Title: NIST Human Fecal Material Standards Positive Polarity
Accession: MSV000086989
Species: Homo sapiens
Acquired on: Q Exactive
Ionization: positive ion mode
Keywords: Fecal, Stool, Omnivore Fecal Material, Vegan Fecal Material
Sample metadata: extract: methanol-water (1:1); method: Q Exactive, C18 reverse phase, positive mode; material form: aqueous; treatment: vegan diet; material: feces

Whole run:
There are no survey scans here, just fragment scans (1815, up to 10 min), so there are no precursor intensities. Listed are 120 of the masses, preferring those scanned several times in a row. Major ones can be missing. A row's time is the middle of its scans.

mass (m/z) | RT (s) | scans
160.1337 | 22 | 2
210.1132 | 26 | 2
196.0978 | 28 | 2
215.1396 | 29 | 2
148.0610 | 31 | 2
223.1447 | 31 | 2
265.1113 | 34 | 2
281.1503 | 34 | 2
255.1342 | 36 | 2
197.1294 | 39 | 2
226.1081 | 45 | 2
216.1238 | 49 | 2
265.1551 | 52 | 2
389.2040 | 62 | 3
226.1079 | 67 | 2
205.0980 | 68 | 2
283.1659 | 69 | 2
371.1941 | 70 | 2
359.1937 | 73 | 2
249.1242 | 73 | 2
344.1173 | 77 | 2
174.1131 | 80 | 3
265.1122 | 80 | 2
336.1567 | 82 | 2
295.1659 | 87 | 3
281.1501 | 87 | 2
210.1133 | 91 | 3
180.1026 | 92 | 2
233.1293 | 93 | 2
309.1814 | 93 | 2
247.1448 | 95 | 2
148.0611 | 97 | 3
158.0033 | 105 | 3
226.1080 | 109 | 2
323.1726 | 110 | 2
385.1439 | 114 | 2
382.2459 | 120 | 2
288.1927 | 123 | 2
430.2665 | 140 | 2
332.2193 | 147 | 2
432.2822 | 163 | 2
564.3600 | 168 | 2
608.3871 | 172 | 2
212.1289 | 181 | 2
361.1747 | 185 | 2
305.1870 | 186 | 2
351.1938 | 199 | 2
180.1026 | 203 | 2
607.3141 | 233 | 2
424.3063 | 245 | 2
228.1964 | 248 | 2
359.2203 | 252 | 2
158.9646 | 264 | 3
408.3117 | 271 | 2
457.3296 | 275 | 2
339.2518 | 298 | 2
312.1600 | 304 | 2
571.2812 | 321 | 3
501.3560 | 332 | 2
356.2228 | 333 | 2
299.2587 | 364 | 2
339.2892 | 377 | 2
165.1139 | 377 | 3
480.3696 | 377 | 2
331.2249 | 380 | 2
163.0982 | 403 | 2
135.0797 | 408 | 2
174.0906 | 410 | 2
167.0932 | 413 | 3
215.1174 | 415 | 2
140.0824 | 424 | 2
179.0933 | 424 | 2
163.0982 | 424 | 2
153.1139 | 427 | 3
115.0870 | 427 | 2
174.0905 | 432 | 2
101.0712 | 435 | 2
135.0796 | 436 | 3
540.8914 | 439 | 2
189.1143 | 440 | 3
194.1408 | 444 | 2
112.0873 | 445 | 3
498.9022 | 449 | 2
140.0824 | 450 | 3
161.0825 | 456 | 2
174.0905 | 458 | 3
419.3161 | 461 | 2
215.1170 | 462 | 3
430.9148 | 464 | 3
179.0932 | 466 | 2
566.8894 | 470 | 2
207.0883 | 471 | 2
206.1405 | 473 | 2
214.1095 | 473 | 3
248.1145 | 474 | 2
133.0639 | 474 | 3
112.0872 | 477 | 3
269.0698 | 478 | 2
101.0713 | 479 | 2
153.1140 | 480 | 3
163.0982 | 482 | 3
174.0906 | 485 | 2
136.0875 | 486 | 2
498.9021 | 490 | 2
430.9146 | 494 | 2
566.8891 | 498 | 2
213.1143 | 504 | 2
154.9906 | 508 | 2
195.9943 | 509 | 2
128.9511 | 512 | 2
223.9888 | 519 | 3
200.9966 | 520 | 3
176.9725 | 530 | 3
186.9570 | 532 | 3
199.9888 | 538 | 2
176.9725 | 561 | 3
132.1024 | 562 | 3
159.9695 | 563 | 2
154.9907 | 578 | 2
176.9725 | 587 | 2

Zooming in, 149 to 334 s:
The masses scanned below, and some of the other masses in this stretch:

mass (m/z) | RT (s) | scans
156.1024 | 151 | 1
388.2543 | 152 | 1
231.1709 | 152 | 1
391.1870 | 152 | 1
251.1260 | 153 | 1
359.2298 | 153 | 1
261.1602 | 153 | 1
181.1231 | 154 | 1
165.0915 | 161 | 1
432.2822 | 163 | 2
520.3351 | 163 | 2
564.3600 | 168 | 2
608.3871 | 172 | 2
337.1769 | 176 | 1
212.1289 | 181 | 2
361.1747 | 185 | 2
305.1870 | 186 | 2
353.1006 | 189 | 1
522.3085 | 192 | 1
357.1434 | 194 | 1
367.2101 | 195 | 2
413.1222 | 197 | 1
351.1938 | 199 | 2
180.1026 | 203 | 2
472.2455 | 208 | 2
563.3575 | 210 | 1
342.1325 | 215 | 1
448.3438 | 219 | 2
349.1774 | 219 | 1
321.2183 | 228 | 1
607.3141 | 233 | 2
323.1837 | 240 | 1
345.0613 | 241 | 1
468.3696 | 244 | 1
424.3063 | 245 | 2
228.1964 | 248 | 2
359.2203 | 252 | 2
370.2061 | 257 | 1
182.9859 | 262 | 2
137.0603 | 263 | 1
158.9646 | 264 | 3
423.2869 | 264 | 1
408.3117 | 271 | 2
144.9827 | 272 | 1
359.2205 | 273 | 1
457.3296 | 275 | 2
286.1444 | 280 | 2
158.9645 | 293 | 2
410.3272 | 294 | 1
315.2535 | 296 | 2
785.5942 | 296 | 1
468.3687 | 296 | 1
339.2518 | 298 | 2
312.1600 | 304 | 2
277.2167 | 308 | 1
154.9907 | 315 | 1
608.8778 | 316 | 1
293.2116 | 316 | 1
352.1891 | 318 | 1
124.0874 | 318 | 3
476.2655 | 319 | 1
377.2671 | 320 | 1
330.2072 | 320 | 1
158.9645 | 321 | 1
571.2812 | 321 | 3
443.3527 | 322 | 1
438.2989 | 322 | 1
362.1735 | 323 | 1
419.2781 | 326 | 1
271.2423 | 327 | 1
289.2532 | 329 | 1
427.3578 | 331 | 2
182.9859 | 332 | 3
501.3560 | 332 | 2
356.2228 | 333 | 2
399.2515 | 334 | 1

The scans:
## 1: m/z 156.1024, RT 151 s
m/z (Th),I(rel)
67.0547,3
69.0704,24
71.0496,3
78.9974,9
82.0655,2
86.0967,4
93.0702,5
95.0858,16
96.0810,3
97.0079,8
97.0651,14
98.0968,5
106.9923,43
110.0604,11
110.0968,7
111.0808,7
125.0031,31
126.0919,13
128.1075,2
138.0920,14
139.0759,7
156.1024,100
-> C8H14NO2+; most likely C8H13NO2 as [M+H]+. No structure assigned. Estimated probability 0.80.
Peaks: 67.0547: C5H7+; 69.0704: C5H9+; 71.0496: C4H7O+; 82.0655: C5H8N+; 86.0967: C5H12N+; 93.0702: C7H9+; 95.0858: C7H11+; 96.0810: C6H10N+; 97.0651: C6H9O+; 98.0968: C6H12N+; 110.0604: C6H8NO+; 110.0968: C7H12N+; 111.0808: C7H11O+; 126.0919: C7H12NO+; 128.1075: C7H14NO+; 138.0920: C8H12NO+; 139.0759: C8H11O2+; 156.1024: C8H14NO2+ (precursor)

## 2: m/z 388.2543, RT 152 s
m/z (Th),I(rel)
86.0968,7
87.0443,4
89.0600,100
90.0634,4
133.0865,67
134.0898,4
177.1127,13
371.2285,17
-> [M+NH4]+ of C16H34O9, probably Octaethylene glycol, OCCOCCOCCOCCOCCOCCOCCOCCO. Estimated probability 0.89. Likely class: Organooxygen compounds.
Peaks: 87.0443: C4H7O2+; 89.0600: C4H9O2+ (*CCOCCO); 133.0865: C6H13O3+ (*CCOCCOCCO); 177.1127: C8H17O4+ (*CCOCCOCCOCCO); 371.2285: C16H35O9+
Structure candidates for C16H34O9 [M+NH4]+, most likely first: 0.89 Octaethylene glycol, OCCOCCOCCOCCOCCOCCOCCOCCO; 0.11 none of these

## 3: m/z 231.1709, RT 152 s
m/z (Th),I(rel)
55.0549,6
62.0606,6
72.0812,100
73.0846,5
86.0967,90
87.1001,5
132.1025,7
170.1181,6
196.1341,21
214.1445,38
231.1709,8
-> C11H23N2O3+; most likely C11H22N2O3 as [M+H]+. No structure assigned. Estimated probability 1.00. Likely class: Carboxylic acids and derivatives.
Peaks: 55.0549: C4H7+; 62.0606: C2H8NO+; 72.0812: C4H10N+; 86.0967: C5H12N+; 132.1025: C6H14NO2+; 170.1181: C9H16NO2+; 196.1341: C11H18NO2+; 214.1445: C11H20NO3+; 231.1709: C11H23N2O3+ (precursor)
Structure candidates for C11H22N2O3 [M+H]+, most likely first: 0.17 Valylleucine, CC(C)CC(NC(=O)C(N)C(C)C)C(=O)O; 0.11 ValylIsoleucine, CCC(C)C(NC(=O)C(N)C(C)C)C(=O)O; 0.72 none of these

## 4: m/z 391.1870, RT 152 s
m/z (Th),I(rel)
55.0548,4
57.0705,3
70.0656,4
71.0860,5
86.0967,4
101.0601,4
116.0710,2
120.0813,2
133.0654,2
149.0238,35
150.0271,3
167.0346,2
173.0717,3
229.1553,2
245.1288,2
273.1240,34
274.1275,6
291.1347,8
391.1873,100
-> Tentative formulas, best first: C20H27N2O6+, score 0.61. If C20H27N2O6+: assigned ions: 291.1347 C15H19N2O4+, 273.1240 C15H17N2O3+, 245.1288 C14H17N2O2+, 229.1553 C11H21N2O3+, 173.0717 C10H9N2O+, 167.0346 C8H7O4+, 149.0238 C8H5O3+, 133.0654 C9H9O+, 120.0813 C8H10N+, 116.0710 C5H10NO2+, 101.0601 C5H9O2+, 86.0967 C5H12N+, 71.0860 C5H11+, 70.0656 C4H8N+, 57.0705 C4H9+, 55.0548 C4H7+.

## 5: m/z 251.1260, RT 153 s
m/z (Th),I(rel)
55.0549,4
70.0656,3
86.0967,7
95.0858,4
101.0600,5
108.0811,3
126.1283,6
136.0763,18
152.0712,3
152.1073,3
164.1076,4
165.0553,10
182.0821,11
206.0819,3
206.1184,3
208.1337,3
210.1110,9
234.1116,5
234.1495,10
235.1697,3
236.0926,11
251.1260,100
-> By mass alone: 108.0811 C7H10N+, 101.0600 C5H9O2+, 95.0858 C7H11+, 86.0967 C5H12N+, 70.0656 C4H8N+, 55.0549 C4H7+. Possible markers: 86.0967 (leucine or isoleucine immonium), 70.0656 (proline immonium).

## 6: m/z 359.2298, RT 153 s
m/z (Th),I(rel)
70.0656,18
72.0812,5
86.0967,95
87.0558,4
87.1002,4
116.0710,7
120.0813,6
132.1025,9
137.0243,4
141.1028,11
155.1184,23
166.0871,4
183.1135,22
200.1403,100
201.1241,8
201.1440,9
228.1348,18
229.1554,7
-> Tentatively Asn-Leu-Ile, CCC(C)C(NC(=O)C(CC(C)C)NC(=O)C(N)CC(N)=O)C(=O)O or a related isomer (C16H30N4O5, [M+H]+). Estimated probability 0.52. Likely class: Polypeptides.
Peaks: 70.0656: C4H8N+; 72.0812: C4H10N+; 86.0967: C5H12N+; 87.0558: C3H7N2O+; 116.0710: C5H10NO2+; 120.0813: C8H10N+; 132.1025: C6H14NO2+; 137.0243: C7H5O3+; 141.1028: C7H13N2O+; 155.1184: C8H15N2O+; 166.0871: C9H12NO2+; 183.1135: C9H15N2O2+; 200.1403: C9H18N3O2+; 201.1241: C9H17N2O3+; 228.1348: C10H18N3O3+; 229.1554: C11H21N2O3+

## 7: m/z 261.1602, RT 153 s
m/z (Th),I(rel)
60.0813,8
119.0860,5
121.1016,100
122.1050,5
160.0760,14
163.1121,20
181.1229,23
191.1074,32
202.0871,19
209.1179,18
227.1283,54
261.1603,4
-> Best ion formula, uncertain: C15H21N2O2+. This ion alone may not settle the call. Estimated probability 0.72.
Peaks: 60.0813: C3H10N+; 119.0860: C9H11+; 121.1016: C9H13+; 160.0760: C10H10NO+; 163.1121: C11H15O+; 181.1229: C11H17O2+; 191.1074: C12H15O2+; 202.0871: C12H12NO2+; 261.1603: C15H21N2O2+ (precursor)

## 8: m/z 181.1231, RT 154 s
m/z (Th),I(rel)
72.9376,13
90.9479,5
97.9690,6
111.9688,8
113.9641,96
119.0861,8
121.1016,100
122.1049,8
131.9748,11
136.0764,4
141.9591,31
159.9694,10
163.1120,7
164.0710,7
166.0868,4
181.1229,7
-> C11H17O2+; most likely C11H16O2 as [M+H]+. No structure assigned. Some main peaks are unassigned, so the spectrum may be mixed.

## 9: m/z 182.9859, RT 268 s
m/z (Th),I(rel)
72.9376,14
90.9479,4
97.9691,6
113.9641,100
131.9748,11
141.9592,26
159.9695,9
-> Reads as inorganic or metal-containing ion. Estimated probability 0.80.

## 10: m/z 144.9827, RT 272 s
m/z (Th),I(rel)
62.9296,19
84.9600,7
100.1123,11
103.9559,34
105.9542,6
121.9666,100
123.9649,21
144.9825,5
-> Reads as inorganic or metal-containing ion. Estimated probability 0.80.

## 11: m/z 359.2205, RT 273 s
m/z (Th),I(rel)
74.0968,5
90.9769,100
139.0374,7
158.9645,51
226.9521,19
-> Best ion formula, uncertain: C20H32NaO4+. This ion alone may not settle the call. Some main peaks are unassigned, so the spectrum may be mixed.

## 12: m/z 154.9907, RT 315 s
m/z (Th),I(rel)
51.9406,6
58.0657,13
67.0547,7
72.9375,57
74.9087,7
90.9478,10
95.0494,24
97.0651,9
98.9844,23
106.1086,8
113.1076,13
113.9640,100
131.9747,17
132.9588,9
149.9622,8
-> Reads as iron adduct ion (FeC4H7N2O+). Estimated probability 0.96.

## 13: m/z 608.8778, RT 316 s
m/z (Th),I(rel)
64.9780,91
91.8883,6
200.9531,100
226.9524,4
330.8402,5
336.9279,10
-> Reads as inorganic or metal-containing ion. Estimated probability 0.80.

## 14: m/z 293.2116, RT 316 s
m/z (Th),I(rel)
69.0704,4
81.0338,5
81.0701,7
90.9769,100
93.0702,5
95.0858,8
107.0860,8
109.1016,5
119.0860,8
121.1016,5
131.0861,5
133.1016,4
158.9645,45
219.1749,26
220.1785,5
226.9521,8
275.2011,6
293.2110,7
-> Ion formula C18H29O3+; adduct and structure open. Some main peaks are unassigned, so the spectrum may be mixed.

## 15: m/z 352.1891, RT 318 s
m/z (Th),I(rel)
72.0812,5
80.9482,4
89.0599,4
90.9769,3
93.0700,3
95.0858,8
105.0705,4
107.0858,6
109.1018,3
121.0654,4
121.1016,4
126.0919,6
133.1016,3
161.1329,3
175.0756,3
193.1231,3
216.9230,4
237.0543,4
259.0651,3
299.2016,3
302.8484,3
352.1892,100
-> Tentatively Piperamide-C9:1, O=C(CCCCCCC=Cc1ccc2c(c1)OCO2)N1CCCC1 (C20H27NO3, [M+Na]+). Estimated probability 0.61. Likely class: Benzodioxoles. This ion alone may not settle the call.
Peaks: 72.0812: C4H10N+; 93.0700: C7H9+; 95.0858: C7H11+; 105.0705: C8H9+; 107.0858: C8H11+; 109.1018: C8H13+; 121.0654: C8H9O+; 121.1016: C9H13+; 126.0919: C7H12NO+; 133.1016: C10H13+; 161.1329: C12H17+; 175.0756: C11H11O2+; 193.1231: C12H17O2+; 299.2016: C20H27O2+; 352.1892: C20H27NNaO3+ (precursor)

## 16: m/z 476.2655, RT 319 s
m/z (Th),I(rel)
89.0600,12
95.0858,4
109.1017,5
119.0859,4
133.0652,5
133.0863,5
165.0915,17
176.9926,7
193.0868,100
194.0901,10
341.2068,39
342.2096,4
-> C26H38NO7+; most likely C26H34O7 as [M+NH4]+. No structure assigned. Estimated probability 0.84.
Peaks: 95.0858: C7H11+; 109.1017: C8H13+; 119.0859: C9H11+; 133.0652: C9H9O+; 165.0915: C10H13O2+; 193.0868: C11H13O3+

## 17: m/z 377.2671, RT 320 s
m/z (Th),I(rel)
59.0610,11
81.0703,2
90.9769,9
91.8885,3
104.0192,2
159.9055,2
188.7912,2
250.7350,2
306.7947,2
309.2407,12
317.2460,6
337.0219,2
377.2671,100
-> Best ion formula, uncertain: C21H38NaO4+. This scan alone may not settle the call.

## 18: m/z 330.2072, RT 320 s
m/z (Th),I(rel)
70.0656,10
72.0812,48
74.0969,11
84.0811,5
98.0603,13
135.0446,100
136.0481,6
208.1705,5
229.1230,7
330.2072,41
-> Elutes with scan 15, and together they fit one molecule, C20H27NO3, as [M+Na]+ there and [M+H]+ here. Tentatively Piperamide-C9:1, O=C(CCCCCCC=Cc1ccc2c(c1)OCO2)N1CCCC1 (C20H27NO3, [M+H]+). Estimated probability 0.66.
Peaks: 70.0656: C4H8N+; 72.0812: C4H10N+; 74.0969: C4H12N+; 84.0811: C5H10N+; 98.0603: C5H8NO+; 135.0446: C8H7O2+; 208.1705: C13H22NO+; 229.1230: C15H17O2+; 330.2072: C20H28NO3+ (precursor)
Structure candidates for C20H27NO3 [M+H]+, most likely first: 0.66 Piperamide-C9:1, O=C(CCCCCCC=Cc1ccc2c(c1)OCO2)N1CCCC1; 0.34 none of these

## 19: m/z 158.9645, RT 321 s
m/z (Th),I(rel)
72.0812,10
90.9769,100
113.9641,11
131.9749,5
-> Reads as salt cluster ion. This scan alone may not settle the call. Estimated probability 0.78.

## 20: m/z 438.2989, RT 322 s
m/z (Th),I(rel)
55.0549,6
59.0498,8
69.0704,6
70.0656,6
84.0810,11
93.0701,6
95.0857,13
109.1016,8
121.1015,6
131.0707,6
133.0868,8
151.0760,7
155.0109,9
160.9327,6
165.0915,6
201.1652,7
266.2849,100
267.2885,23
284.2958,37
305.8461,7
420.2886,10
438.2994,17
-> C21H45NO6P+; most likely C21H44NO6P as [M+H]+. No structure assigned. Estimated probability 0.89. Likely class: Glycerophospholipids.
Peaks: 55.0549: C4H7+; 59.0498: C3H7O+; 69.0704: C5H9+; 70.0656: C4H8N+; 84.0810: C5H10N+; 93.0701: C7H9+; 95.0857: C7H11+; 109.1016: C8H13+; 121.1015: C9H13+; 131.0707: C6H11O3+; 151.0760: C9H11O2+; 155.0109: C3H8O5P+; 165.0915: C10H13O2+; 201.1652: C15H21+; 266.2849: C18H36N+; 284.2958: C18H38NO+; 420.2886: C21H43NO5P+; 438.2994: C21H45NO6P+ (precursor)
Structure candidates for C21H44NO6P [M+H]+, most likely first: 0.09 CCCCCCCCCCCCCC=CCC(N)COP(=O)(O)OCC(O)CO (in silico); 0.03 CCCCCCCCCCCCCCC=CNCCOP(=O)(O)OCC(O)CO (in silico); 0.88 none of these

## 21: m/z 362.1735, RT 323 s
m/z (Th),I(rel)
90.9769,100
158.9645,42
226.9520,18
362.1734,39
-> Ion formula C21H25NNaO3+; adduct and structure open. This ion alone may not settle the call. Some main peaks are unassigned, so the spectrum may be mixed.

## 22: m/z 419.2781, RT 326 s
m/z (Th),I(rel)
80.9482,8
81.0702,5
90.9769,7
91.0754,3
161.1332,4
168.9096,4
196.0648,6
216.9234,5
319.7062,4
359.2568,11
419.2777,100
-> Ion formula C23H40NaO5+; adduct and structure open. This scan alone may not settle the call.

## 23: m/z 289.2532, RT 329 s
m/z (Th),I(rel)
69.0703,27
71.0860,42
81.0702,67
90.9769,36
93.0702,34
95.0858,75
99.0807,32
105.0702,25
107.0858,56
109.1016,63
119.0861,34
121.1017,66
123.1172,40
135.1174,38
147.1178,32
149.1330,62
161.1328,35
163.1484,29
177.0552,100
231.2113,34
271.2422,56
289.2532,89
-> Ion formula C20H33O+; adduct and structure open. Estimated probability 1.00.
Peaks: 69.0703: C5H9+; 71.0860: C5H11+; 81.0702: C6H9+; 93.0702: C7H9+; 95.0858: C7H11+; 99.0807: C6H11O+; 105.0702: C8H9+; 107.0858: C8H11+; 109.1016: C8H13+; 119.0861: C9H11+; 121.1017: C9H13+; 123.1172: C9H15+; 135.1174: C10H15+; 147.1178: C11H15+; 149.1330: C11H17+; 161.1328: C12H17+; 163.1484: C12H19+; 231.2113: C17H27+; 271.2422: C20H31+; 289.2532: C20H33O+ (precursor)

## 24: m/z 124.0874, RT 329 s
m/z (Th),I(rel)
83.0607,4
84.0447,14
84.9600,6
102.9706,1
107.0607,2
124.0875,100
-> Best ion formula, uncertain: C6H10N3+.

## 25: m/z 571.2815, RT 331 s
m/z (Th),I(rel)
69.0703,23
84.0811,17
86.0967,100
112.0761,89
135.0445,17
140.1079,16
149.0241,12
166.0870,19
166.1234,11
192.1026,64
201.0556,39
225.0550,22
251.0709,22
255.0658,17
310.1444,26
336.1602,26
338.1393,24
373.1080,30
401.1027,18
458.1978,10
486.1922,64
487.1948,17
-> C34H39N2O6+; most likely C34H38N2O6 as [M+H]+. No structure assigned. Estimated probability 0.99. Likely class: Benzodioxoles.
Peaks: 69.0703: C5H9+; 84.0811: C5H10N+; 86.0967: C5H12N+; 112.0761: C6H10NO+; 135.0445: C8H7O2+; 140.1079: C8H14NO+; 149.0241: C8H5O3+; 166.0870: C9H12NO2+; 166.1234: C10H16NO+; 192.1026: C11H14NO2+; 201.0556: C12H9O3+; 225.0550: C14H9O3+; 251.0709: C16H11O3+; 255.0658: C15H11O4+; 310.1444: C19H20NO3+; 336.1602: C21H22NO3+; 338.1393: C20H20NO4+; 373.1080: C23H17O5+; 401.1027: C24H17O6+; 458.1978: C28H28NO5+; 486.1922: C29H28NO6+
Structure candidates for C34H38N2O6 [M+H]+, most likely first: 0.14 O=C(C1C=CC(c2ccc3c(c2)OCO3)C(C=Cc2ccc3c(c2)OCO3)C1C(=O)N1CCCCC1)N1CCCCC1; 0.05 O=C(C1C=CC(c2ccc3c(c2)OCO3)C(C(=O)N2CCCCC2)C1C=Cc1ccc2c(c1)OCO2)N1CCCCC1; 0.03 O=C(C=CC1C(C(=O)N2CCCCC2)C(C=Cc2ccc3c(c2)OCO3)C1c1ccc2c(c1)OCO2)N1CCCCC1; 0.03 O=C(C=CC1C(C(=O)N2CCCCC2)C=CC(c2ccc3c(c2)OCO3)C1c1ccc2c(c1)OCO2)N1CCCCC1; 0.75 none of these

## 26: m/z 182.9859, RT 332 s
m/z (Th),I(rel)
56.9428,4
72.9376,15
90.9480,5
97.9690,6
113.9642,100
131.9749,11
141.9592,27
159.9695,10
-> Reads as inorganic or metal-containing ion. Estimated probability 0.80.

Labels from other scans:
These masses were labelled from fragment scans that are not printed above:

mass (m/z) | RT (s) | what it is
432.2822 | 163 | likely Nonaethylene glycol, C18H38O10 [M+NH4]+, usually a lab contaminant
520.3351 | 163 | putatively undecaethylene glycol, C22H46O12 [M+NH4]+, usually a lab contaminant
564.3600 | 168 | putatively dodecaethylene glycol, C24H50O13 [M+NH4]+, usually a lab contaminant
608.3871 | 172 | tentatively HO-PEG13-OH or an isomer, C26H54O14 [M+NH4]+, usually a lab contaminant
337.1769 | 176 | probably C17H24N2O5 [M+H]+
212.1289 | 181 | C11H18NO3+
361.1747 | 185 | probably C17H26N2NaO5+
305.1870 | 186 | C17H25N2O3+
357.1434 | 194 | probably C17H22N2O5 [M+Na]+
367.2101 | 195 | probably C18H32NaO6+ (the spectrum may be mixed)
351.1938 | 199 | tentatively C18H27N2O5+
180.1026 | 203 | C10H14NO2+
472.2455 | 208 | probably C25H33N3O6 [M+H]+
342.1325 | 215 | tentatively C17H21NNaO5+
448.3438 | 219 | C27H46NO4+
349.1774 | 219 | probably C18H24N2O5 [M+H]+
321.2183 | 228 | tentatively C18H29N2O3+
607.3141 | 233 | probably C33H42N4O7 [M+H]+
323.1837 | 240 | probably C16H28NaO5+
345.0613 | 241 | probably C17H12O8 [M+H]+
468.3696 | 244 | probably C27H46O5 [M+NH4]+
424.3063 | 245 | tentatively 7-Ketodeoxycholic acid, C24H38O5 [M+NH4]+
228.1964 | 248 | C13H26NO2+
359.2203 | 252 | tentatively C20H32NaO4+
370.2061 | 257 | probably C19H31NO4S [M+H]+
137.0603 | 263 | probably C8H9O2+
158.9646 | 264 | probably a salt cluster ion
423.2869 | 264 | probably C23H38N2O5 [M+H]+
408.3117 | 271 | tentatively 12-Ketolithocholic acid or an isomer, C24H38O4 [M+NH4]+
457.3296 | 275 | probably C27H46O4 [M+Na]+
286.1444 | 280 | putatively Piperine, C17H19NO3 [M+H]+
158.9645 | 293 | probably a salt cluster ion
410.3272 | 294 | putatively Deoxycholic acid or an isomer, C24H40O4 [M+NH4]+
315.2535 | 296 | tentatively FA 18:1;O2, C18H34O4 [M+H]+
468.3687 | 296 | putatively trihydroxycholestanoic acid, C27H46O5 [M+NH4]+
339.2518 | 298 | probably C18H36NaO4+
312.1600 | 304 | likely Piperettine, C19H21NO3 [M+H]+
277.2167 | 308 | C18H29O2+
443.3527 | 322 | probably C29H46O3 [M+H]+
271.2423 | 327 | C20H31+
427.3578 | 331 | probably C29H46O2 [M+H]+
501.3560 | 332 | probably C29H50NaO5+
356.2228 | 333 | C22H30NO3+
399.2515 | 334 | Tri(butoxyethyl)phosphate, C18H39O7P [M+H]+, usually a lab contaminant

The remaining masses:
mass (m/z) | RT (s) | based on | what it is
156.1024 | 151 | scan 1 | probably C8H13NO2 [M+H]+
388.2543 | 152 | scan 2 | likely Octaethylene glycol, C16H34O9 [M+NH4]+, usually a lab contaminant
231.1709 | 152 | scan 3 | probably C11H22N2O3 [M+H]+
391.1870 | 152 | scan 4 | unlabelled
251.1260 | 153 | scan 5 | unlabelled
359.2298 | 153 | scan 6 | tentatively Asn-Leu-Ile or an isomer, C16H30N4O5 [M+H]+
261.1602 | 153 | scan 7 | tentatively C15H21N2O2+
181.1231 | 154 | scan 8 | probably C11H16O2 [M+H]+ (the spectrum may be mixed)
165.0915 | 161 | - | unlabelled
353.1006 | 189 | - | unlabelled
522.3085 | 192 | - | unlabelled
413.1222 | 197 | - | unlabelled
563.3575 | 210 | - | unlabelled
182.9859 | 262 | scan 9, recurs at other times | probably an inorganic or metal-containing ion (perhaps background, or a peak's tail)
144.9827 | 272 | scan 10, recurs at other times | probably an inorganic or metal-containing ion (perhaps background, or a peak's tail)
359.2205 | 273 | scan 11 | tentatively C20H32NaO4+ (the spectrum may be mixed)
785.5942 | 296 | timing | probably [2M+H]+ of the molecule that gives 410.3272 (putatively Deoxycholic acid or an isomer)
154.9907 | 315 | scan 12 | probably an iron adduct ion
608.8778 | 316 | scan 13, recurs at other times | probably an inorganic or metal-containing ion (perhaps background, or a peak's tail)
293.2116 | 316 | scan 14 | probably C18H29O3+ (the spectrum may be mixed)
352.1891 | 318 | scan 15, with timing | probably [M+Na]+ of the molecule that gives 330.2072 (tentatively Piperamide-C9:1)
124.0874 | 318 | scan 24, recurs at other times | tentatively C6H10N3+ (perhaps background, or a peak's tail)
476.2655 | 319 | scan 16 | probably C26H34O7 [M+NH4]+
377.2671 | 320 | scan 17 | tentatively C21H38NaO4+
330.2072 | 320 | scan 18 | tentatively Piperamide-C9:1, C20H27NO3 [M+H]+
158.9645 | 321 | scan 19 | probably a salt cluster ion
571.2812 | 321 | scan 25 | probably C34H38N2O6 [M+H]+
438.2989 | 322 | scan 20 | probably C21H44NO6P [M+H]+
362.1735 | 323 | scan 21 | probably C21H25NNaO3+ (the spectrum may be mixed)
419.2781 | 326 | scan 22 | probably C23H40NaO5+
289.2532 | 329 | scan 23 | C20H33O+
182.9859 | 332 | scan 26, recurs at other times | probably an inorganic or metal-containing ion (perhaps background, or a peak's tail)

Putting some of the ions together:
- At 294 s, 2 masses probably come from one molecule, putatively Deoxycholic acid or an isomer (C24H40O4): 410.3272 [M+NH4]+ and 785.5942 [2M+H]+.
- At 320 s, 2 masses probably come from one molecule, tentatively Piperamide-C9:1 (C20H27NO3): 330.2072 [M+H]+ and 352.1891 [M+Na]+.